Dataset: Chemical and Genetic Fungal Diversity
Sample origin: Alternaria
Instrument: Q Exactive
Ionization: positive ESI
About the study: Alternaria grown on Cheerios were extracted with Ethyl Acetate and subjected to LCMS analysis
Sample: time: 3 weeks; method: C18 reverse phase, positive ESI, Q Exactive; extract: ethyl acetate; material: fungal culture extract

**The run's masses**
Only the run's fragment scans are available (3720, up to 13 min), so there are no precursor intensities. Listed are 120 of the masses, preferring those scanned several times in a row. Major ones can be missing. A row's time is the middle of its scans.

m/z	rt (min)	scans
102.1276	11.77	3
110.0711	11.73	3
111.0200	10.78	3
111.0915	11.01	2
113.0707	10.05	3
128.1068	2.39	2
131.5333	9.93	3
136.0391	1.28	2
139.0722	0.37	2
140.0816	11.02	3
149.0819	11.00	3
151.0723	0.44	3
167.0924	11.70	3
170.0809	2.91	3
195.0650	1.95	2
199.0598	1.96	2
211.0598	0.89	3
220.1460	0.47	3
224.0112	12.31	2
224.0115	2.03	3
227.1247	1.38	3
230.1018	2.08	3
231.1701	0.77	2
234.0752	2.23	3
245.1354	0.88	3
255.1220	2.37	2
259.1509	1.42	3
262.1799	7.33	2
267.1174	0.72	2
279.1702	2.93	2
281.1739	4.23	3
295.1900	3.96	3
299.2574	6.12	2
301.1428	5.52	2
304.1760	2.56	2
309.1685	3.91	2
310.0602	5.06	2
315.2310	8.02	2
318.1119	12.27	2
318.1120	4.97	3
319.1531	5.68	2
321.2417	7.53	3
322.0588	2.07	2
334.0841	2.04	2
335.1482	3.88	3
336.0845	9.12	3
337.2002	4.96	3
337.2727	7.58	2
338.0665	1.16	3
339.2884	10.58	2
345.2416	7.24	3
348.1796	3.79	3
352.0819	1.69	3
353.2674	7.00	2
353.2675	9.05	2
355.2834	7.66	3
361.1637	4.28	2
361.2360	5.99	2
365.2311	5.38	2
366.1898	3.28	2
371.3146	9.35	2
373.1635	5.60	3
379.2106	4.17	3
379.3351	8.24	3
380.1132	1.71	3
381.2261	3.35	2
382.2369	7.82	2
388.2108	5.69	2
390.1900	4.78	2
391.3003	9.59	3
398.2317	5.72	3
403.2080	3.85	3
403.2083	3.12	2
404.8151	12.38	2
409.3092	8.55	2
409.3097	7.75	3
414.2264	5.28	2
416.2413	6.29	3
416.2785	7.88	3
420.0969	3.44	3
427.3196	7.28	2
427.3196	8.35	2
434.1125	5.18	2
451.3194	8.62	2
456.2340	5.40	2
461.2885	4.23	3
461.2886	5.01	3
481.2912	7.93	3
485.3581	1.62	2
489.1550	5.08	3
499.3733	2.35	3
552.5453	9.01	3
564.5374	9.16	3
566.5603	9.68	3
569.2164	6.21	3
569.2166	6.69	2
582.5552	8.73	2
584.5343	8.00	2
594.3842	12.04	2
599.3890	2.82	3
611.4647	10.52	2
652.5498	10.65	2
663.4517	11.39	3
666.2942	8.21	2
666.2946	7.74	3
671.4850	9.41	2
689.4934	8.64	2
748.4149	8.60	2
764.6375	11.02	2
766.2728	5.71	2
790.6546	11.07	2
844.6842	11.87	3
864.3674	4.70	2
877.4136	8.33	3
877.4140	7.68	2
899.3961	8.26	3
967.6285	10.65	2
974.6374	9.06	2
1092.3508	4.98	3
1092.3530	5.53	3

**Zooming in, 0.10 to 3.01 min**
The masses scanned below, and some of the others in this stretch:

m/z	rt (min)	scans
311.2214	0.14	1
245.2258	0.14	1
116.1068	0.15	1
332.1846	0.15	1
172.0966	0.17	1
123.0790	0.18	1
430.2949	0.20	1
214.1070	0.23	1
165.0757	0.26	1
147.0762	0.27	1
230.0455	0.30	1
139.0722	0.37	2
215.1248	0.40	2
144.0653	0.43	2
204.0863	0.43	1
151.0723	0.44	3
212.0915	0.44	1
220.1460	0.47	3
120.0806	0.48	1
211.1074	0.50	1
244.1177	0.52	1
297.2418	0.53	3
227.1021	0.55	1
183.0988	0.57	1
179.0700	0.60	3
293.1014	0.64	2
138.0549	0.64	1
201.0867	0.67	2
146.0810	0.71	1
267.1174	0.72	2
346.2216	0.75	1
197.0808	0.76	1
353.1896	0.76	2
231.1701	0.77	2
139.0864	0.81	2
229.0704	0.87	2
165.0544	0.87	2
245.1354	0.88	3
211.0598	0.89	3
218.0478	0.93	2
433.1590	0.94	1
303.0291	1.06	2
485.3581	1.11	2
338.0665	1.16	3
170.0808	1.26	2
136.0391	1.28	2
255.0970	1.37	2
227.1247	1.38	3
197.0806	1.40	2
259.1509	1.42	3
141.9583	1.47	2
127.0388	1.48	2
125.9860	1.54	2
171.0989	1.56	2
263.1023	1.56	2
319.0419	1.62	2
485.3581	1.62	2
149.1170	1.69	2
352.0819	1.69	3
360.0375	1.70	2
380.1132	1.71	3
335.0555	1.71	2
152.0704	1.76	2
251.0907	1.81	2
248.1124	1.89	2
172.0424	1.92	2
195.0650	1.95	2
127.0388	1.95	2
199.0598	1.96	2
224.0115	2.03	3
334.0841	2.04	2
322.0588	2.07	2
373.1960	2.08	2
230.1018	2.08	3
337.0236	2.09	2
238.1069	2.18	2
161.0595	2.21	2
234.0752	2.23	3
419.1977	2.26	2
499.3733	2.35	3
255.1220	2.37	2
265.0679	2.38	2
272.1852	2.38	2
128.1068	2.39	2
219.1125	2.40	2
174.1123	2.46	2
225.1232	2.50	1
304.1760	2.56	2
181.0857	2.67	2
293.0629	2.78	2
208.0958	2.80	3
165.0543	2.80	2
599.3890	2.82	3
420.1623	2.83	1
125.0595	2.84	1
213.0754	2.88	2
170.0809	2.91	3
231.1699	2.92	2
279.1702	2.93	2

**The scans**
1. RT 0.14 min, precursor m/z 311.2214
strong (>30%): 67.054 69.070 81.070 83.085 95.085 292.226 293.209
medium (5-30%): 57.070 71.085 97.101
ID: Ion formula C18H31O4+; adduct and structure open. Confidence 1.00.
Peak assignments: 57.070: C4H9+; 67.054: C5H7+; 69.070: C5H9+; 71.085: C5H11+; 81.070: C6H9+; 83.085: C6H11+; 95.085: C7H11+; 97.101: C7H13+; 293.209: C18H29O3+ loss of H2O

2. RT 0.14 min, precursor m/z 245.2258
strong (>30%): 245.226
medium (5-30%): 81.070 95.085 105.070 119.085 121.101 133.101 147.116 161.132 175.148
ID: Formula only (level 4): ion C18H29+; adduct uncertain.
Peak assignments: 81.070: C6H9+; 95.085: C7H11+; 105.070: C8H9+; 119.085: C9H11+; 121.101: C9H13+; 133.101: C10H13+; 147.116: C11H15+ loss of C7H14; 161.132: C12H17+ loss of C6H12; 175.148: C13H19+ loss of C5H10; 245.226: C18H29+ (precursor)

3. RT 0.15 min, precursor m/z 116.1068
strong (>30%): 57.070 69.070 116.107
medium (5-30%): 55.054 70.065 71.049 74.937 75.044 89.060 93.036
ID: Ion formula C6H14NO+; adduct and structure open. Confidence 1.00.
Peak assignments: 55.054: C4H7+ loss of C2H7NO; 57.070: C4H9+ loss of C2H5NO; 69.070: C5H9+ loss of CH5NO; 70.065: C4H8N+ loss of C2H6O; 71.049: C4H7O+ loss of C2H7N; 116.107: C6H14NO+ (precursor)

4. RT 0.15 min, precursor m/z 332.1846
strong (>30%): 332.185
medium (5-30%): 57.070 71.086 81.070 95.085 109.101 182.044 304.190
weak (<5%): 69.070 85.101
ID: Ion formula C19H26NO4+; adduct and structure open. Confidence 1.00.
Peak assignments: 57.070: C4H9+; 69.070: C5H9+; 71.086: C5H11+; 81.070: C6H9+; 85.101: C6H13+; 95.085: C7H11+; 109.101: C8H13+; 182.044: C8H8NO4+; 304.190: C18H26NO3+ loss of CO; 332.185: C19H26NO4+ (precursor)

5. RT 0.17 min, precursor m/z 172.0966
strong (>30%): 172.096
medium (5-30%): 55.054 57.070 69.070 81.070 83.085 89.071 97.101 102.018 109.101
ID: Ion formula C8H14NO3+; adduct and structure open. Confidence 0.99.
Peak assignments: 55.054: C4H7+; 57.070: C4H9+; 69.070: C5H9+; 81.070: C6H9+ loss of C2H5NO3; 83.085: C6H11+ loss of C2H3NO3; 97.101: C7H13+ loss of CHNO3; 102.018: C3H4NO3+ loss of C5H10; 172.096: C8H14NO3+ (precursor)

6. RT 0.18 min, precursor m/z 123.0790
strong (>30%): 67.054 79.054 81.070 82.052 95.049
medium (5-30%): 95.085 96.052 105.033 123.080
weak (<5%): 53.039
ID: Ion formula C8H11O+; adduct and structure open. Confidence 0.92.
Peak assignments: 53.039: C4H5+ loss of C4H6O; 67.054: C5H7+ loss of C3H4O; 79.054: C6H7+ loss of C2H4O; 81.070: C6H9+ loss of C2H2O; 95.049: C6H7O+ loss of C2H4; 95.085: C7H11+ loss of CO; 123.080: C8H11O+ (precursor)

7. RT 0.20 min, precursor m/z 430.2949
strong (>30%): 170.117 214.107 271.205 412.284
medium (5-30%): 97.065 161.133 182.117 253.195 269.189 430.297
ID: C26H39NO4, [M+H]+: C1(C)CC(C)CC2C=CC(C3(C)OC3C)C(C(=O)c3c(O)c(C(C)CC)n(C)c3O)C12 or an isomer (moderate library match).
Peak assignments: 97.065: C6H9O+; 161.133: C12H17+; 170.117: C9H16NO2+; 182.117: C10H16NO2+; 214.107: C10H16NO4+; 412.284: C26H38NO3+ loss of H2O; 430.297: C26H40NO4+ (precursor)

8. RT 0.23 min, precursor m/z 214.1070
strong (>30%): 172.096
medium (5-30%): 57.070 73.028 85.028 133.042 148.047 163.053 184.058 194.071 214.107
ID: Ion formula C10H16NO4+; adduct and structure open. Confidence 0.93.
Peak assignments: 57.070: C4H9+; 73.028: C3H5O2+; 85.028: C4H5O2+; 172.096: C8H14NO3+ loss of C2H2O; 214.107: C10H16NO4+ (precursor)

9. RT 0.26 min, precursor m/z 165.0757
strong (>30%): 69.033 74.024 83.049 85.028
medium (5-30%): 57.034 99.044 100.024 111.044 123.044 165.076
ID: Ion formula C6H13O5+; adduct and structure open. Confidence 1.00.
Peak assignments: 57.034: C3H5O+; 69.033: C4H5O+; 83.049: C5H7O+; 85.028: C4H5O2+; 99.044: C5H7O2+; 111.044: C6H7O2+ loss of 3 H2O; 165.076: C6H13O5+ (precursor)
Chance of each structure: Mannitol, OCC(O)C(O)C(O)C(O)CO as [M+H-H2O]+: 0.09; 1,5-anhydro-glucitol, OCC1OCC(O)C(O)C1O as [M+H]+: 0.09; 2-[(1R)-1,2-dihydroxyethyl]oxolane-3,4-diol, OCC(O)C1OCC(O)C1O as [M+H]+: 0.07; 3,4,5-trihydroxy-2-(hydroxymethyl)pentanal, O=CC(CO)C(O)C(O)CO as [M+H]+: 0.05; not listed: 0.70

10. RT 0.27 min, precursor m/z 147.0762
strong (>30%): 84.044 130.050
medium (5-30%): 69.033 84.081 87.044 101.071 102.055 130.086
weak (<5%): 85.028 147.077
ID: Putatively Glutamine (C5H10N2O3, [M+H]+): N=C(O)CCC(N)C(=O)O. Compound class: Organic acids and derivatives > Carboxylic acids and derivatives.
Peak assignments: 84.044: C4H6NO+ loss of CH5NO2; 85.028: C4H5O2+ loss of CH6N2O; 101.071: C4H9N2O+ loss of CH2O2; 102.055: C4H8NO2+ loss of CH3NO; 130.050: C5H8NO3+ loss of NH3; 147.077: C5H11N2O3+ (precursor)

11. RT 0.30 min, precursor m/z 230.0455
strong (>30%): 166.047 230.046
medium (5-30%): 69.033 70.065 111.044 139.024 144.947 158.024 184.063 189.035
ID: Likely formula C7H13NO4S ([M+Na]+, ion C7H13NNaO4S+). Confidence 0.95. Class: Carboxylic acids and derivatives.
Peak assignments: 69.033: C4H5O+; 70.065: C4H8N+; 111.044: C6H7O2+; 158.024: C4H9NNaO2S+ loss of C3H4O2; 166.047: C6H9NNaO3+ loss of CH4OS; 230.046: C7H13NNaO4S+ (precursor)
Chance of each structure for C7H13NO4S [M+Na]+: N-Acetylmethionine sulfoxide, CC(=O)NC(CCS(C)=O)C(=O)O: 0.29; not listed: 0.71

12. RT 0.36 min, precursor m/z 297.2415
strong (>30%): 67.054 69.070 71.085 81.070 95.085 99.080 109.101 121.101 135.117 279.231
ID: Ion formula C18H33O3+; adduct and structure open. Confidence 1.00.
Peak assignments: 67.054: C5H7+; 69.070: C5H9+; 71.085: C5H11+; 81.070: C6H9+; 95.085: C7H11+; 99.080: C6H11O+; 109.101: C8H13+; 121.101: C9H13+; 135.117: C10H15+; 279.231: C18H31O2+ loss of H2O

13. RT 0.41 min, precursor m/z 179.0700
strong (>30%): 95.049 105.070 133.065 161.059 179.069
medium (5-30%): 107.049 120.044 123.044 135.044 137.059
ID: Likely formula C10H10O3 ([M+H]+, ion C10H11O3+). Confidence 0.86.
Peak assignments: 95.049: C6H7O+ loss of C4H4O2; 105.070: C8H9+ loss of C2H2O3; 107.049: C7H7O+ loss of C3H4O2; 123.044: C7H7O2+ loss of C3H4O; 133.065: C9H9O+ loss of CH2O2; 135.044: C8H7O2+ loss of C2H4O; 137.059: C8H9O2+ loss of C2H2O; 161.059: C10H9O2+ loss of H2O; 179.069: C10H11O3+ (precursor)

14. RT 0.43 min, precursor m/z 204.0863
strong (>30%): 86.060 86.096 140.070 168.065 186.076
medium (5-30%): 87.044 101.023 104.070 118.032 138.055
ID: Likely formula C8H13NO5 ([M+H]+, ion C8H14NO5+). Confidence 0.95.
Peak assignments: 86.060: C4H8NO+; 86.096: C5H12N+; 87.044: C4H7O2+; 101.023: C4H5O3+; 104.070: C4H10NO2+; 138.055: C7H8NO2+; 140.070: C7H10NO2+ loss of CH2O2 + H2O; 168.065: C8H10NO3+ loss of 2 H2O; 186.076: C8H12NO4+ loss of H2O
Chance of each structure for C8H13NO5 [M+H]+: 4-(3-carboxypropylamino)-4-oxobutanoic acid, O=C(O)CCCNC(=O)CCC(=O)O (in silico): 0.11; not listed: 0.89

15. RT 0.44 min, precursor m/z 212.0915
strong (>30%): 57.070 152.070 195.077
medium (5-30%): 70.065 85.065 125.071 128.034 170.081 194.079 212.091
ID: Ion formula C10H14NO4+; adduct and structure open. Confidence 0.99.
Peak assignments: 57.070: C4H9+; 70.065: C4H8N+; 85.065: C5H9O+; 128.034: C5H6NO3+ loss of C5H8O; 152.070: C8H10NO2+ loss of C2H4O2; 170.081: C8H12NO3+ loss of C2H2O; 212.091: C10H14NO4+ (precursor)

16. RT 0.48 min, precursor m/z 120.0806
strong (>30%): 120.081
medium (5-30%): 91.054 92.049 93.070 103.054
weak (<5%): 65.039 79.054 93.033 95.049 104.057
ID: Ion formula C8H10N+; adduct and structure open. Confidence 1.00.
Peak assignments: 65.039: C5H5+ loss of C3H5N; 79.054: C6H7+ loss of C2H3N; 91.054: C7H7+ loss of CH3N; 92.049: C6H6N+ loss of C2H4; 93.070: C7H9+ loss of HCN; 103.054: C8H7+ loss of NH3; 120.081: C8H10N+ (precursor)

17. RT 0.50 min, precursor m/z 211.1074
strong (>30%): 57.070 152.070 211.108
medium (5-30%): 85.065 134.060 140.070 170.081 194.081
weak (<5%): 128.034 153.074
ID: Ion formula C10H15N2O3+; adduct and structure open. Confidence 1.00.
Peak assignments: 57.070: C4H9+; 85.065: C5H9O+; 128.034: C5H6NO3+ loss of C5H9N; 134.060: C8H8NO+ loss of C2H7NO2; 140.070: C7H10NO2+ loss of C3H5NO; 152.070: C8H10NO2+ loss of C2H5NO; 170.081: C8H12NO3+ loss of C2H3N; 194.081: C10H12NO3+ loss of NH3; 211.108: C10H15N2O3+ (precursor)
Chance of each structure for C10H14N2O3 [M+H]+: CC(=O)NCc1c(CO)cnc(C)c1O: 0.14; CC(=O)NCc1c(O)c(=O)cc(C)n1C: 0.05; not listed: 0.81

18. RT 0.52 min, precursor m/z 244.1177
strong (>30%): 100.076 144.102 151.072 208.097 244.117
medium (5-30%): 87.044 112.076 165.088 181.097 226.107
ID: Ion formula C11H18NO5+; adduct and structure open. Another ion of the same compound would help confirm this. Confidence 0.90.
Peak assignments: 87.044: C4H7O2+; 100.076: C5H10NO+; 112.076: C6H10NO+; 144.102: C7H14NO2+; 208.097: C11H14NO3+ loss of 2 H2O; 226.107: C11H16NO4+ loss of H2O; 244.117: C11H18NO5+ (precursor)

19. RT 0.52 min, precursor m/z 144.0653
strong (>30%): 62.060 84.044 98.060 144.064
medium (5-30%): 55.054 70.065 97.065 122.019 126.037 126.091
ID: Ion formula C6H10NO3+; adduct and structure open. Confidence 0.98.
Peak assignments: 55.054: C4H7+ loss of C2H3NO3; 62.060: C2H8NO+ loss of C4H2O2; 70.065: C4H8N+ loss of C2H2O3; 84.044: C4H6NO+ loss of C2H4O2; 98.060: C5H8NO+ loss of CH2O2; 144.064: C6H10NO3+ (precursor)

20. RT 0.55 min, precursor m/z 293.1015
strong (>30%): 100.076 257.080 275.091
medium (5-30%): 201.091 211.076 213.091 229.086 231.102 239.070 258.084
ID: C15H16O6, seen as [M+H]+; assigned to Altenuene, COc1cc(O)c2c(c1)C1=CC(O)C(O)CC1(C)OC2=O. Confidence 0.90.
Peak assignments: 201.091: C13H13O2+ loss of C2H4O4; 211.076: C14H11O2+; 213.091: C14H13O2+ loss of CH4O4; 229.086: C14H13O3+ loss of CH2O2 + H2O; 231.102: C14H15O3+ loss of CH2O3; 239.070: C15H11O3+ loss of 3 H2O; 257.080: C15H13O4+ loss of 2 H2O; 275.091: C15H15O5+ loss of H2O
Chance of each structure for C15H16O6 [M+H]+: Altenuene, COc1cc(O)c2c(c1)C1=CC(O)C(O)CC1(C)OC2=O: 0.90; not listed: 0.10

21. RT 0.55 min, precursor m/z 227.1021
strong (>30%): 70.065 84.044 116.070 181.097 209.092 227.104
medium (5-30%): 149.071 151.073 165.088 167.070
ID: Likely formula C10H14N2O4 ([M+H]+, ion C10H15N2O4+). Confidence 0.91. Class: Carboxylic acids and derivatives.
Peak assignments: 70.065: C4H8N+; 84.044: C4H6NO+; 116.070: C5H10NO2+; 149.071: C8H9N2O+ loss of C2H6O3; 167.070: C9H11O3+ loss of CH4N2O; 181.097: C9H13N2O2+ loss of CH2O2; 209.092: C10H13N2O3+ loss of H2O; 227.104: C10H15N2O4+ (precursor)
Chance of each structure for C10H14N2O4 [M+H]+: PyroGlu-Pro, O=C1CCC(C(=O)N2CCCC2C(=O)O)N1: 0.10; Cyclo(Pro-Glu), O=C(O)CCC1NC(=O)C2CCCN2C1=O: 0.04; not listed: 0.86

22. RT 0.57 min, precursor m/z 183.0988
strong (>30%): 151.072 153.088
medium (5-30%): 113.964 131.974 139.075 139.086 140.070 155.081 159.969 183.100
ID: Ion formula C6H11N6O+; adduct and structure open. Possibly formed in the source. Confidence 0.91.

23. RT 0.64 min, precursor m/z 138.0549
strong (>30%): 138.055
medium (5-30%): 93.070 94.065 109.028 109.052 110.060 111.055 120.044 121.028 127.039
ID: Ion formula C7H8NO2+; adduct and structure open. Confidence 1.00.
Peak assignments: 94.065: C6H8N+ loss of CO2; 109.028: C6H5O2+ loss of CH3N; 109.052: C6H7NO+•; 110.060: C6H8NO+ loss of CO; 120.044: C7H6NO+ loss of H2O; 121.028: C7H5O2+ loss of NH3; 138.055: C7H8NO2+ (precursor)

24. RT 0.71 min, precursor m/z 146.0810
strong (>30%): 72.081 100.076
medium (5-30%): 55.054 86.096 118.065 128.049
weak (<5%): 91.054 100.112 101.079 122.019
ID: Likely formula C6H11NO3 ([M+H]+, ion C6H12NO3+). Confidence 0.97. Class: Carboxylic acids and derivatives.
Peak assignments: 55.054: C4H7+ loss of C2H5NO3; 72.081: C4H10N+ loss of C2H2O3; 100.076: C5H10NO+ loss of CH2O2
Chance of each structure for C6H11NO3 [M+H]+: 2-formamido-3-methylbutanoic acid, CC(C)C(NC=O)C(=O)O: 0.48; not listed: 0.52

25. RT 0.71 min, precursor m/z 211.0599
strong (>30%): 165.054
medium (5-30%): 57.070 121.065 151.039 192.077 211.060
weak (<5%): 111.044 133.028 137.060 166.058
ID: Ion formula C10H11O5+; adduct and structure open. Confidence 1.00.
Peak assignments: 121.065: C8H9O+ loss of C2H2O4; 133.028: C8H5O2+ loss of C2H6O3; 151.039: C8H7O3+ loss of C2H4O2; 165.054: C9H9O3+ loss of CH2O2; 211.060: C10H11O5+ (precursor)

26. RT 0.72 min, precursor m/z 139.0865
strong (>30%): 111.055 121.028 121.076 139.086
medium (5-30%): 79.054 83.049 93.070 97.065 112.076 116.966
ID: Ion formula C7H11N2O+; adduct and structure open. Confidence 0.93.
Peak assignments: 79.054: C6H7+ loss of CH4N2O; 83.049: C5H7O+ loss of C2H4N2; 97.065: C6H9O+ loss of CH2N2; 111.055: C5H7N2O+ loss of C2H4; 112.076: C6H10NO+ loss of HCN; 121.076: C7H9N2+ loss of H2O; 139.086: C7H11N2O+ (precursor)

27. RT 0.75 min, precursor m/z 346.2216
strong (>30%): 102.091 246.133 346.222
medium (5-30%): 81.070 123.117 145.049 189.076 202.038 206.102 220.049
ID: Likely formula C17H31NO6 ([M+H]+, ion C17H32NO6+). Confidence 0.97.
Peak assignments: 81.070: C6H9+; 102.091: C5H12NO+; 123.117: C9H15+; 145.049: C6H9O4+; 189.076: C8H13O5+; 206.102: C8H16NO5+; 246.133: C11H20NO5+; 346.222: C17H32NO6+ (precursor)
Chance of each structure for C17H31NO6 [M+H]+: CC1(C)CC(O)CC(C)(C)N1CCOC(=O)CCC(=O)OCCO (in silico): 0.16; COC(=O)CC(OCCN1C(C)(C)CC(O)CC1(C)C)C(=O)OC: 0.03; not listed: 0.81

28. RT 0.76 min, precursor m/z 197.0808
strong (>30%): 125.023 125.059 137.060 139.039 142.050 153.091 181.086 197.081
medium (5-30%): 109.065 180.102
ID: Ion formula C10H13O4+; adduct and structure open. Confidence 0.99.
Peak assignments: 109.065: C7H9O+ loss of C3H4O3; 125.023: C6H5O3+ loss of C4H8O; 125.059: C7H9O2+ loss of C3H4O2; 137.060: C8H9O2+ loss of C2H4O2; 139.039: C7H7O3+ loss of C3H6O; 153.091: C9H13O2+ loss of CO2; 197.081: C10H13O4+ (precursor)

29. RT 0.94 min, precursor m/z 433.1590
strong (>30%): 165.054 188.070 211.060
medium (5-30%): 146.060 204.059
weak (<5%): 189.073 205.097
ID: Unknown.

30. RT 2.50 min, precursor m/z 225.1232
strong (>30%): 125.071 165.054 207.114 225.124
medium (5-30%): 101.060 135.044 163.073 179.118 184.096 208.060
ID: Tentative composition C11H17N2O3+. Confidence 0.81.
Peak assignments: 101.060: C5H9O2+; 125.071: C6H9N2O+; 135.044: C8H7O2+ loss of C3H10N2O; 165.054: C9H9O3+ loss of C2H8N2; 179.118: C10H15N2O+ loss of CH2O2; 184.096: C9H14NO3+ loss of C2H3N; 225.124: C11H17N2O3+ (precursor)

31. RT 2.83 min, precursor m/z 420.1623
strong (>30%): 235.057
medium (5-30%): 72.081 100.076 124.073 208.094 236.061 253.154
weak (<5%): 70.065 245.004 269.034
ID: Small ions: 100.076 C5H10NO+, 72.081 C4H10N+.

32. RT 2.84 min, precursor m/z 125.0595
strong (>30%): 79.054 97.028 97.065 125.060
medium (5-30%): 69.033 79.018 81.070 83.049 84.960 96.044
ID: Losses from the precursor: CO to 97.065, C2H4 to 97.028, C2H2O to 83.049, CH2O2 to 79.054. Small ions: 97.065 C6H9O+, 97.028 C5H5O2+, 96.044 C5H6NO+, 83.049 C5H7O+, 81.070 C6H9+, 79.054 C6H7+, 79.018 C5H3O+, 69.033 C4H5O+.

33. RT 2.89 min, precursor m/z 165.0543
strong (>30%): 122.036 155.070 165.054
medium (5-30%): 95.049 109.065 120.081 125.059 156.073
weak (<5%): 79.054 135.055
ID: Small ions: 125.059 C7H9O2+, 109.065 C7H9O+, 95.049 C6H7O+.

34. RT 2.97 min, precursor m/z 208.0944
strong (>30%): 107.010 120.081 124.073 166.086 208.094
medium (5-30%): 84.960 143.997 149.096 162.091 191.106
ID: Tentative composition C9H15NNaO3+. The call may need more than this one scan. Confidence 0.83.
Peak assignments: 107.010: C4H4NaO2+; 120.081: C8H10N+; 124.073: C5H11NNaO+ loss of C4H4O2; 166.086: C9H12NO2+; 208.094: C9H15NNaO3+ (precursor)

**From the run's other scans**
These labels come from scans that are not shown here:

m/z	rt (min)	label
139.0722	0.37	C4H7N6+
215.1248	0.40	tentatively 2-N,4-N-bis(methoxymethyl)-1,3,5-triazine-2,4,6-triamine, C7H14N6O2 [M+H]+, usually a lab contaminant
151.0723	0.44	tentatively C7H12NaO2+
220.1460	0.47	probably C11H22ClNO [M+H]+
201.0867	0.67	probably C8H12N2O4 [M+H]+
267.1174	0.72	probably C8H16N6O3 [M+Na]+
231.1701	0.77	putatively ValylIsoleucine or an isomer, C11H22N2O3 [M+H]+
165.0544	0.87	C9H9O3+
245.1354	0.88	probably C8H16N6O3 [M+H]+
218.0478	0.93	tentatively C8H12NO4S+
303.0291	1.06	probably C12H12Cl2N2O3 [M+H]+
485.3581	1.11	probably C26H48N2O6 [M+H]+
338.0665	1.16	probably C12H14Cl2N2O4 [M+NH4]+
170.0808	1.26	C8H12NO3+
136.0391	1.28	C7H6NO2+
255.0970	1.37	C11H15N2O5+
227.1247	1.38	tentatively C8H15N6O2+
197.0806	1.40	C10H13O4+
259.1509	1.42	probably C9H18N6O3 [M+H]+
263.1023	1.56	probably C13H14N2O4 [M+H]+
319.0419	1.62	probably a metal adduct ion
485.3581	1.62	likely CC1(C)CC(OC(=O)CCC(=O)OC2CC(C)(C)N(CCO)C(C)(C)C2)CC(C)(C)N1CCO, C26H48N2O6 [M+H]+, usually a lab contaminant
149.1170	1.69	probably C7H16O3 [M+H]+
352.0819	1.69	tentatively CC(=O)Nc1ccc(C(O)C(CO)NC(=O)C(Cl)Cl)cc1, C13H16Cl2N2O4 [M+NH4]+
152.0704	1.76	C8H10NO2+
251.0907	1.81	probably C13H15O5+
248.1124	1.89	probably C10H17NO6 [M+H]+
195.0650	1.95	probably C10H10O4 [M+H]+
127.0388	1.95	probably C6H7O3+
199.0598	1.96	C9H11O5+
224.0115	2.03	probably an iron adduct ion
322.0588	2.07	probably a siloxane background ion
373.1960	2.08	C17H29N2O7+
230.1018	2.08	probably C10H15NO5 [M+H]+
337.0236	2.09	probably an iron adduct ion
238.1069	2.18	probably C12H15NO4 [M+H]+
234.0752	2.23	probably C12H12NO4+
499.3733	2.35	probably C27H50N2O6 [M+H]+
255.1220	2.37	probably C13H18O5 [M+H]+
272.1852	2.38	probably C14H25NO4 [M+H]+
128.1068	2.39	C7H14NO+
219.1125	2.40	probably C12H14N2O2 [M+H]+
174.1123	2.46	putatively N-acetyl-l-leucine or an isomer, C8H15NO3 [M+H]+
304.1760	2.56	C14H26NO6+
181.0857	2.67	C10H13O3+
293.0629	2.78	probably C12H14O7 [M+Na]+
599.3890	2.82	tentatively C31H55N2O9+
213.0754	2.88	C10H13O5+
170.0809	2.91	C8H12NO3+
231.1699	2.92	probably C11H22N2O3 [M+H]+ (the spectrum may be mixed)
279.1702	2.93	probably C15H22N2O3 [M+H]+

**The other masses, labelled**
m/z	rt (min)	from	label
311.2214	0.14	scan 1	C18H31O4+
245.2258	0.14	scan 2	C18H29+
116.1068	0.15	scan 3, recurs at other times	C6H14NO+ (perhaps background, or a peak's tail)
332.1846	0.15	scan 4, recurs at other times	C19H26NO4+ (perhaps background, or a peak's tail)
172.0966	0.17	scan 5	C8H14NO3+
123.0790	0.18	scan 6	C8H11O+
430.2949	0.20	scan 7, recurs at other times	tentatively CCC(C)c1c(O)c(C(=O)C2C3C(C)CC(C)CC3C=CC2C2(C)OC2C)c(O)n1C or an isomer, C26H39NO4 [M+H]+ (perhaps background, or a peak's tail)
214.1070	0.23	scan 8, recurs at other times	C10H16NO4+ (perhaps background, or a peak's tail)
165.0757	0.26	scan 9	C6H13O5+
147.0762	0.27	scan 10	putatively Glutamine, C5H10N2O3 [M+H]+
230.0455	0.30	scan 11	probably C7H13NO4S [M+Na]+
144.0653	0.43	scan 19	C6H10NO3+
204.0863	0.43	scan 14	probably C8H13NO5 [M+H]+
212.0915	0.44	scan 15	C10H14NO4+
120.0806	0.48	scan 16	C8H10N+
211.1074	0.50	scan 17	C10H15N2O3+
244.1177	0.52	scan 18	probably C11H18NO5+
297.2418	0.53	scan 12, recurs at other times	C18H33O3+ (perhaps background, or a peak's tail)
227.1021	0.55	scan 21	probably C10H14N2O4 [M+H]+
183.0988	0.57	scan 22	probably C6H11N6O+
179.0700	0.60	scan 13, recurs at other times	probably C10H10O3 [M+H]+ (perhaps background, or a peak's tail)
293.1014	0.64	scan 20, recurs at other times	Altenuene, C15H16O6 [M+H]+ (perhaps background, or a peak's tail)
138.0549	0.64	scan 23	C7H8NO2+
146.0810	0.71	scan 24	probably C6H11NO3 [M+H]+
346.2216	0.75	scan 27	probably C17H31NO6 [M+H]+
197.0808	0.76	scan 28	C10H13O4+
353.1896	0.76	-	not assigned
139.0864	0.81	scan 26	C7H11N2O+
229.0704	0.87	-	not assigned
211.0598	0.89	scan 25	C10H11O5+
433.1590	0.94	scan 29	not assigned
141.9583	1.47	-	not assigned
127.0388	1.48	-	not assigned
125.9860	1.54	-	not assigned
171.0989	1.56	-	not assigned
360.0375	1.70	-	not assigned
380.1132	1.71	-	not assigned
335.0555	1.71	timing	probably [M+H]+ of the molecule that gives 352.0819 (tentatively CC(=O)Nc1ccc(C(O)C(CO)NC(=O)C(Cl)Cl)cc1)
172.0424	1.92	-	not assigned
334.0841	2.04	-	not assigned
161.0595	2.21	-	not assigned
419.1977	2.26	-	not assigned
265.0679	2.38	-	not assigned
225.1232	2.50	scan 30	tentatively C11H17N2O3+
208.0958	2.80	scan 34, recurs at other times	tentatively C9H15NNaO3+ (perhaps background, or a peak's tail)
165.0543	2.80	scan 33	not assigned
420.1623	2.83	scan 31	not assigned
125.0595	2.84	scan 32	not assigned

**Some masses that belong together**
- At 1.69 min, 2 masses probably come from one molecule, tentatively CC(=O)Nc1ccc(C(O)C(CO)NC(=O)C(Cl)Cl)cc1 (C13H16Cl2N2O4): 352.0819 [M+NH4]+ and 335.0555 [M+H]+.